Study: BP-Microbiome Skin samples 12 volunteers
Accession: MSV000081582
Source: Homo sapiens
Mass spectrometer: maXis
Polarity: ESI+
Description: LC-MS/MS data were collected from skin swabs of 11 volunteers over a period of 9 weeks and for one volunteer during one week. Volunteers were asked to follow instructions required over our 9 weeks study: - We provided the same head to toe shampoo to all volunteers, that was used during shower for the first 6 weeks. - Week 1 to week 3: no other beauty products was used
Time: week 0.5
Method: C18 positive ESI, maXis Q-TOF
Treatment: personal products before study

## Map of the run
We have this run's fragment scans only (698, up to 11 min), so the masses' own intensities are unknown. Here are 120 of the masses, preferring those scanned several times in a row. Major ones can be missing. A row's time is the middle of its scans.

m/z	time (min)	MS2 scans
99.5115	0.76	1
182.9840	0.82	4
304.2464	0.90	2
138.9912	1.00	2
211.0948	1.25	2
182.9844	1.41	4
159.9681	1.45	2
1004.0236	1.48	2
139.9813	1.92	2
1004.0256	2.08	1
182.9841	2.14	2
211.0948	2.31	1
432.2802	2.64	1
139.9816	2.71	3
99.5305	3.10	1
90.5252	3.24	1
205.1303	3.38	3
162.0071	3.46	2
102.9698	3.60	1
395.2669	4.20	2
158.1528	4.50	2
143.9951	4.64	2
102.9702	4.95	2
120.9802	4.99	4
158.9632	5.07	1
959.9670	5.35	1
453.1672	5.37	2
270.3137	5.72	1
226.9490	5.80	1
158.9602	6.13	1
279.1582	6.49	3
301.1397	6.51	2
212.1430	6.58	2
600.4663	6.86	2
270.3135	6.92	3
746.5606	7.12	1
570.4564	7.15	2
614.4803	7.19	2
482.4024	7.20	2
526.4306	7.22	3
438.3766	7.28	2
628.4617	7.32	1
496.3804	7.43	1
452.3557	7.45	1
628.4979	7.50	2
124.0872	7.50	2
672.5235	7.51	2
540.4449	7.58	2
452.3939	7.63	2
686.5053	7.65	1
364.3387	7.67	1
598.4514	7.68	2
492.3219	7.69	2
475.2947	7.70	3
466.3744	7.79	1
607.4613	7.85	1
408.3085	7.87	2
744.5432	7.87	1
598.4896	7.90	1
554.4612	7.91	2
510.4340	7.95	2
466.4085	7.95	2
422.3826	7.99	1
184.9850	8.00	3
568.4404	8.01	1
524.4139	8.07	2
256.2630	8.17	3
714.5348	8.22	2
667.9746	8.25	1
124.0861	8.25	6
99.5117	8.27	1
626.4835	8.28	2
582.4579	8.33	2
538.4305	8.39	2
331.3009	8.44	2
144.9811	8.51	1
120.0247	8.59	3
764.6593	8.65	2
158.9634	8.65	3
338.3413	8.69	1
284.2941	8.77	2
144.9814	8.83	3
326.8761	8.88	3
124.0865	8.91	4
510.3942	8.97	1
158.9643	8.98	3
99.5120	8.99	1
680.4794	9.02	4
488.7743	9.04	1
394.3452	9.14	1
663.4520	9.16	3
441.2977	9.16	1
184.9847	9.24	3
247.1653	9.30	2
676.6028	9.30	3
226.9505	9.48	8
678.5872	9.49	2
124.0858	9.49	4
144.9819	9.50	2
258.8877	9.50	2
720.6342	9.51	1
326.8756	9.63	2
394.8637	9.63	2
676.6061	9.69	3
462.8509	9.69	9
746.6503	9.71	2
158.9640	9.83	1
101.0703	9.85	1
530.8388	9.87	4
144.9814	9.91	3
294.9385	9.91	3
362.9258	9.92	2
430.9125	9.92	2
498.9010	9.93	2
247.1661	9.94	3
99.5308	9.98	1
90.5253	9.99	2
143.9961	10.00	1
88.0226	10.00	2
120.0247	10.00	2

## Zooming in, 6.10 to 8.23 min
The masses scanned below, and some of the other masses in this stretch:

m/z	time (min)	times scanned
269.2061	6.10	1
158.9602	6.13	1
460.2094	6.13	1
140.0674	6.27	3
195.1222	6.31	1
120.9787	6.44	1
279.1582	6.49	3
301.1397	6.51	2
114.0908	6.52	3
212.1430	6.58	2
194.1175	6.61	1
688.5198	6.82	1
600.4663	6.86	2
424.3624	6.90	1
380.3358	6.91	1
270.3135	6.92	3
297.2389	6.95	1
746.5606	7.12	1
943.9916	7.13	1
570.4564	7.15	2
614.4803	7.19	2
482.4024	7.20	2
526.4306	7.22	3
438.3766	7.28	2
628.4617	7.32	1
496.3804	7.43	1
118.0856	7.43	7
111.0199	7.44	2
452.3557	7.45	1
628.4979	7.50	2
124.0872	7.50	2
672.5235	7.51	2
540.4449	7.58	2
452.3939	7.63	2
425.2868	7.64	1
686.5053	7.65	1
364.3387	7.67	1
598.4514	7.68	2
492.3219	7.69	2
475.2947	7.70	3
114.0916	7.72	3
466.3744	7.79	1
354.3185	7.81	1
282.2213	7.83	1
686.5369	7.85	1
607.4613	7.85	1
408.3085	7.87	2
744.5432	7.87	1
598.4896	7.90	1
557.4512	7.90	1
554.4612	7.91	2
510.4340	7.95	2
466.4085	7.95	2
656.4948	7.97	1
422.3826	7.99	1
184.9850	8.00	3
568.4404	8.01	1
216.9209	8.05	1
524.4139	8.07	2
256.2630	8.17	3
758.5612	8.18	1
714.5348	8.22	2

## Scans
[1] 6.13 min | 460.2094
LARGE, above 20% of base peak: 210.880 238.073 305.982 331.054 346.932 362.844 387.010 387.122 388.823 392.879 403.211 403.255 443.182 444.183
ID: Mass differences fit NH3 to 443.182. Ranked ion formulas (unconfirmed): C21H35NO8P+, score 0.10.

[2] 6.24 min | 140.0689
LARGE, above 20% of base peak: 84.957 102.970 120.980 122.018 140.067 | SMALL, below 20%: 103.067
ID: Ion formula probably C5H11NNaO2+. Another ion of the same compound would help confirm this.

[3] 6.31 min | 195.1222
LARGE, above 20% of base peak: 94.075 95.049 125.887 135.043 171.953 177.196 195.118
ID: Ion formula probably C8H19O5+. May be an in-source fragment.

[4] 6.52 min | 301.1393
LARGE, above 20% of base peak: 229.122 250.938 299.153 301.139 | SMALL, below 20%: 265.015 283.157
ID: Ion formula probably C16H22NaO4+. This scan alone may not settle the call.

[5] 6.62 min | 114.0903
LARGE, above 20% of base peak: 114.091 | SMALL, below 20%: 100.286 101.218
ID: Ion formula probably C6H12NO+. This scan alone may not settle the call.

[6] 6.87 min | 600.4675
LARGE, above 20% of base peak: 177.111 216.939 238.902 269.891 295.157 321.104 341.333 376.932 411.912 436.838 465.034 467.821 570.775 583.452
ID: The ion is C30H66NO10+. This scan alone may not settle the call. Some main peaks are unassigned, so the spectrum may be mixed.

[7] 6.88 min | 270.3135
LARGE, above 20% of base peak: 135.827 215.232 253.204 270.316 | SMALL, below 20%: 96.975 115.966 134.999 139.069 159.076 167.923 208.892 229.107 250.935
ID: Ion formula probably C18H40N+. This scan alone may not settle the call. Some main peaks are unassigned, so the spectrum may be mixed.

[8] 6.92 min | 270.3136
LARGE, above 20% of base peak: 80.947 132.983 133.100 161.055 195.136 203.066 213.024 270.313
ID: Ion formula probably C18H40N+. This scan alone may not settle the call. Some main peaks are unassigned, so the spectrum may be mixed.

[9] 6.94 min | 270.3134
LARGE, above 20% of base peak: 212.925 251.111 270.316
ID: Ion formula probably C18H40N+. This scan alone may not settle the call.

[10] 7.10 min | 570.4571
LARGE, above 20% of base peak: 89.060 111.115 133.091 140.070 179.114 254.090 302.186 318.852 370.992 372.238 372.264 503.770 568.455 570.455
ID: The ion is C29H64NO9+. This scan alone may not settle the call. Some main peaks are unassigned, so the spectrum may be mixed.

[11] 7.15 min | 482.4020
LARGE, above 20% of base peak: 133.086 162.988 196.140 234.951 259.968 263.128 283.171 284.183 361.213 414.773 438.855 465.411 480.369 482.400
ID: Ion formula probably C25H56NO7+. This scan alone may not settle the call. Some main peaks are unassigned, so the spectrum may be mixed.

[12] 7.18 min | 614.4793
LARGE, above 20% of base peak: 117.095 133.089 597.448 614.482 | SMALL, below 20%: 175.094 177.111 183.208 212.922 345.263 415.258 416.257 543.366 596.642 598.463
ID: The ion is C31H68NO10+. This scan alone may not settle the call.

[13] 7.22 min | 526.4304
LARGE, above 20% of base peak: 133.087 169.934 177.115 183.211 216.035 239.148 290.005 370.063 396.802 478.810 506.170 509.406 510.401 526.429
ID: Ion formula probably C27H60NO8+. This scan alone may not settle the call.

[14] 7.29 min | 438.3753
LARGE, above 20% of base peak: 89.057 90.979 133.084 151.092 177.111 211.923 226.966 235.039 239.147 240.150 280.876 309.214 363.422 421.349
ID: Ion formula probably C23H52NO6+. This scan alone may not settle the call. Some main peaks are unassigned, so the spectrum may be mixed.

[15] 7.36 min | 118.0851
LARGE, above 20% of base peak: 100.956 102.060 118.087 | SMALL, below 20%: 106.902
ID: The ion is C5H12NO2+. This scan alone may not settle the call.

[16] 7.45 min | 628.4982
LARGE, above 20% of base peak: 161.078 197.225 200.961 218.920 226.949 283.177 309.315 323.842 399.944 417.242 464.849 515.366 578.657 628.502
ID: Ion formula probably C32H70NO10+. This scan alone may not settle the call. Some main peaks are unassigned, so the spectrum may be mixed.

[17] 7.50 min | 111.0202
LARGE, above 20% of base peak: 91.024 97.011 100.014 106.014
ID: Ion formula probably C2H8O3P+. Some main peaks are unassigned, so the spectrum may be mixed.

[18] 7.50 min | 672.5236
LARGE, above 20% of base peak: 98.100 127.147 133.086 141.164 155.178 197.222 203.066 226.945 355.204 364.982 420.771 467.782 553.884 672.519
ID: Ion formula probably C34H74NO11+. This scan alone may not settle the call. Some main peaks are unassigned, so the spectrum may be mixed.

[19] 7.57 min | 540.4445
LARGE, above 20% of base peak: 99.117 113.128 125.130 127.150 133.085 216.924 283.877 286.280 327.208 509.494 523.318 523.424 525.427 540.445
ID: Ion formula probably C28H62NO8+. This scan alone may not settle the call. Some main peaks are unassigned, so the spectrum may be mixed.

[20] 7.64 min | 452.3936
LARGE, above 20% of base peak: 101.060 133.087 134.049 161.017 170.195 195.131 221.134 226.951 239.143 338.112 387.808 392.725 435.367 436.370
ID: The ion is C24H54NO6+. This scan alone may not settle the call. Some main peaks are unassigned, so the spectrum may be mixed.

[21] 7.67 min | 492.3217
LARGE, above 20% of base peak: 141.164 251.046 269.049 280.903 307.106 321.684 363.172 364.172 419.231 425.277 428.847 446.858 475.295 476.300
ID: Ion formula probably C28H47NO4P+. The call may need more than this one scan. Some main peaks are unassigned, so the spectrum may be mixed.

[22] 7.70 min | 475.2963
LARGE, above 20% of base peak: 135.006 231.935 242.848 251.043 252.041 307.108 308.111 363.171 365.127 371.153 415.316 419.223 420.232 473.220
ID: Ion formula probably C28H44O4P+. Some main peaks are unassigned, so the spectrum may be mixed.

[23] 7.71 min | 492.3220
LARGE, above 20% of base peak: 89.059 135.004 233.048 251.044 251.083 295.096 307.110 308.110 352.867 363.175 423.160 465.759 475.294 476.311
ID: Ion formula probably C28H47NO4P+. The call may need more than this one scan. Some main peaks are unassigned, so the spectrum may be mixed.

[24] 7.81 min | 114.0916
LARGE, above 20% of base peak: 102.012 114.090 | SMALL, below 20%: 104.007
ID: Ion formula probably C6H12NO+. This scan alone may not settle the call.

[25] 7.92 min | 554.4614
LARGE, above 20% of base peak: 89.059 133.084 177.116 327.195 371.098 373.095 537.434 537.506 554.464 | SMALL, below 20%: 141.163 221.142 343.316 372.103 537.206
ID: The ion is C29H64NO8+. This scan alone may not settle the call.

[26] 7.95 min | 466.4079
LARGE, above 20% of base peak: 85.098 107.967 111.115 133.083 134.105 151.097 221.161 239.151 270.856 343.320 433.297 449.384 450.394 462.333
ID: Ion formula probably C25H56NO6+. This scan alone may not settle the call. Some main peaks are unassigned, so the spectrum may be mixed.

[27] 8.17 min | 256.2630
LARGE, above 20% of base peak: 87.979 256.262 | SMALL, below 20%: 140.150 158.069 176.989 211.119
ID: Ion formula probably C16H34NO+.

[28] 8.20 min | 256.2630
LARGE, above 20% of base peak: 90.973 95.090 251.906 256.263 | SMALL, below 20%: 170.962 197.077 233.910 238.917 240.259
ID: The ion is C16H34NO+. This scan alone may not settle the call. Some main peaks are unassigned, so the spectrum may be mixed.

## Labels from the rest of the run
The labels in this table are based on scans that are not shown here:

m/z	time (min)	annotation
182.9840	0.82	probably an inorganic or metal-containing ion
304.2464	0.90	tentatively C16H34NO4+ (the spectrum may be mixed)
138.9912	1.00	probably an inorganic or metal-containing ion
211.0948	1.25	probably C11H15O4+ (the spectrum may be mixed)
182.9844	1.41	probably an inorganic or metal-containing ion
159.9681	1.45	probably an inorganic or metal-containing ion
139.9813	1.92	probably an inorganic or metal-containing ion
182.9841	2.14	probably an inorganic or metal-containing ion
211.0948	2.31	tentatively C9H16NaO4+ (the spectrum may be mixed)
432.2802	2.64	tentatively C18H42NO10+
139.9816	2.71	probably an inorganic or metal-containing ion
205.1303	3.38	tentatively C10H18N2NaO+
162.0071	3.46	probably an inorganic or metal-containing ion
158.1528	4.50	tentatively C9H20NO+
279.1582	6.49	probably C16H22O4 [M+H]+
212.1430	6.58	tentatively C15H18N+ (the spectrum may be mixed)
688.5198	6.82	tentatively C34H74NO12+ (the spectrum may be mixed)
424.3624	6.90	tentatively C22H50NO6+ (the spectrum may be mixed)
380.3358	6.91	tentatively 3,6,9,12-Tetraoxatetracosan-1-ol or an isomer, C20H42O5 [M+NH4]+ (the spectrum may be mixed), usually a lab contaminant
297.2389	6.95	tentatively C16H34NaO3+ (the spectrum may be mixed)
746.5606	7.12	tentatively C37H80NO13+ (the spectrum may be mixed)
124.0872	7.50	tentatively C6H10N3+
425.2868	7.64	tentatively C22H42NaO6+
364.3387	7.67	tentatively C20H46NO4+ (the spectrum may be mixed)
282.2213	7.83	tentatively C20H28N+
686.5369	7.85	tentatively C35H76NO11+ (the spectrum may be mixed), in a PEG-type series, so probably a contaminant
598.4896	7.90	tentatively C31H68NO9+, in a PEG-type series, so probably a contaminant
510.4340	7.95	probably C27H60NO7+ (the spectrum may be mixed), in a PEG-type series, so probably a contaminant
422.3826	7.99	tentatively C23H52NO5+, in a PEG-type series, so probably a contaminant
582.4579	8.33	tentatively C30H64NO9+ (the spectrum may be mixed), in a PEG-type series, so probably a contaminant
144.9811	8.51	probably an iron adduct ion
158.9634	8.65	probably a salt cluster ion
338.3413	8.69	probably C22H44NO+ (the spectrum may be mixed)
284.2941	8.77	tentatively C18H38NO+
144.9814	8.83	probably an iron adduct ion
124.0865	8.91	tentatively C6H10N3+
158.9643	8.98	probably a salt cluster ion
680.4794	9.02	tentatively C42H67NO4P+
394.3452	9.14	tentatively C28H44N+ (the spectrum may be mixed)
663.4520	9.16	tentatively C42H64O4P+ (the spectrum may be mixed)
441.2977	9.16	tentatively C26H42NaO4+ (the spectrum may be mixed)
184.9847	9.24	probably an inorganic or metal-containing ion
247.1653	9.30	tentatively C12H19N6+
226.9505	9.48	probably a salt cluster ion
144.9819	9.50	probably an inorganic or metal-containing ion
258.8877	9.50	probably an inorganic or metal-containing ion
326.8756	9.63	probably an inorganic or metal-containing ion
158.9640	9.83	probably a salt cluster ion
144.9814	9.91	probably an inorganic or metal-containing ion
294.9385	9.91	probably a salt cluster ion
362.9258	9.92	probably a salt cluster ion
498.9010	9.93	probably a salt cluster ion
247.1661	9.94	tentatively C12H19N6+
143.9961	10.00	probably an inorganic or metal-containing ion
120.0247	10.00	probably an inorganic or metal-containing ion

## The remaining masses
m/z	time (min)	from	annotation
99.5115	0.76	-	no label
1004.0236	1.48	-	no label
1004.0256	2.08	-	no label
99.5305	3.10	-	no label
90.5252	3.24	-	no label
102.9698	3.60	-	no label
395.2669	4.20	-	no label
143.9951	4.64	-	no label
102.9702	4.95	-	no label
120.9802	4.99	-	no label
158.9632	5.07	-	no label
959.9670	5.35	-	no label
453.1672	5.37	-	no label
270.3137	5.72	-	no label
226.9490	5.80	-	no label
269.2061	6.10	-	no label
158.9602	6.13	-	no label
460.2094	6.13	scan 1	no label
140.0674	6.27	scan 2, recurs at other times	tentatively C5H11NNaO2+ (perhaps background, or a peak's tail)
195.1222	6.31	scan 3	tentatively C8H19O5+
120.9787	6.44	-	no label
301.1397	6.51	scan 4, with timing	probably [M+Na]+ of the molecule that gives 279.1582 (C16H22O4)
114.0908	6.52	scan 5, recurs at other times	tentatively C6H12NO+ (perhaps background, or a peak's tail)
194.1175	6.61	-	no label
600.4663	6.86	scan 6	probably C30H66NO10+ (the spectrum may be mixed)
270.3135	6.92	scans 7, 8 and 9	tentatively C18H40N+ (the spectrum may be mixed)
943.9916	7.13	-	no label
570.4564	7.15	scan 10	probably C29H64NO9+ (the spectrum may be mixed), in a PEG-type series, so probably a contaminant
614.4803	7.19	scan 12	probably C31H68NO10+, in a PEG-type series, so probably a contaminant
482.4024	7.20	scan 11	tentatively C25H56NO7+ (the spectrum may be mixed), in a PEG-type series, so probably a contaminant
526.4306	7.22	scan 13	tentatively C27H60NO8+, in a PEG-type series, so probably a contaminant
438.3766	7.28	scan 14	tentatively C23H52NO6+ (the spectrum may be mixed), in a PEG-type series, so probably a contaminant
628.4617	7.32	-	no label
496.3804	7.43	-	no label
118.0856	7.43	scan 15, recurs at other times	probably C5H12NO2+ (perhaps background, or a peak's tail)
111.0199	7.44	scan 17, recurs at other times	tentatively C2H8O3P+ (the spectrum may be mixed) (perhaps background, or a peak's tail)
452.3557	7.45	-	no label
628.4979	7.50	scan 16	tentatively C32H70NO10+ (the spectrum may be mixed)
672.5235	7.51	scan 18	tentatively C34H74NO11+ (the spectrum may be mixed)
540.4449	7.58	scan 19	tentatively C28H62NO8+ (the spectrum may be mixed)
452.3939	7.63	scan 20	probably C24H54NO6+ (the spectrum may be mixed)
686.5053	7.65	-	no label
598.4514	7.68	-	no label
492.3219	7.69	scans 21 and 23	tentatively C28H47NO4P+ (the spectrum may be mixed)
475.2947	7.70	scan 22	tentatively C28H44O4P+ (the spectrum may be mixed)
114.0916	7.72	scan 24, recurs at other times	tentatively C6H12NO+ (perhaps background, or a peak's tail)
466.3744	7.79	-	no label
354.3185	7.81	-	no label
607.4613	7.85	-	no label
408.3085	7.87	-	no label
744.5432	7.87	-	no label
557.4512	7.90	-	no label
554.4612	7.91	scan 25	probably C29H64NO8+, in a PEG-type series, so probably a contaminant
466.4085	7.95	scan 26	tentatively C25H56NO6+ (the spectrum may be mixed), in a PEG-type series, so probably a contaminant
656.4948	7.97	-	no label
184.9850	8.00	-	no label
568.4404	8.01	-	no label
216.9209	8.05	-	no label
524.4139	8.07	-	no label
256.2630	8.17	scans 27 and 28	tentatively C16H34NO+
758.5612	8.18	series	likely an ethoxylated polymer, in a series with steps of C2H4O
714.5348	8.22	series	likely an ethoxylated polymer, in a series with steps of C2H4O
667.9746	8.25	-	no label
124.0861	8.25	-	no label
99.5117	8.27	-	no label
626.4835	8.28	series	likely an ethoxylated polymer, in a series with steps of C2H4O
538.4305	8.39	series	likely an ethoxylated polymer, in a series with steps of C2H4O
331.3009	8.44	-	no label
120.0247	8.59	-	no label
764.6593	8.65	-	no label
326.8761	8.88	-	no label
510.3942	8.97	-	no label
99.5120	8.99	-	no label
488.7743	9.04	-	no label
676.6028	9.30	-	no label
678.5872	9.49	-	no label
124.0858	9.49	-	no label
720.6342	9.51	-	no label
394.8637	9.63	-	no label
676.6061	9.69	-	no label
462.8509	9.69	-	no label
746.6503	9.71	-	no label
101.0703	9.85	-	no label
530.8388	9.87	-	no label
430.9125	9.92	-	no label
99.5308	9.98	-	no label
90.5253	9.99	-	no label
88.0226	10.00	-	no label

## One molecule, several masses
- At 6.49 min, 2 masses probably come from one molecule, C16H22O4: 279.1582 [M+H]+ and 301.1397 [M+Na]+.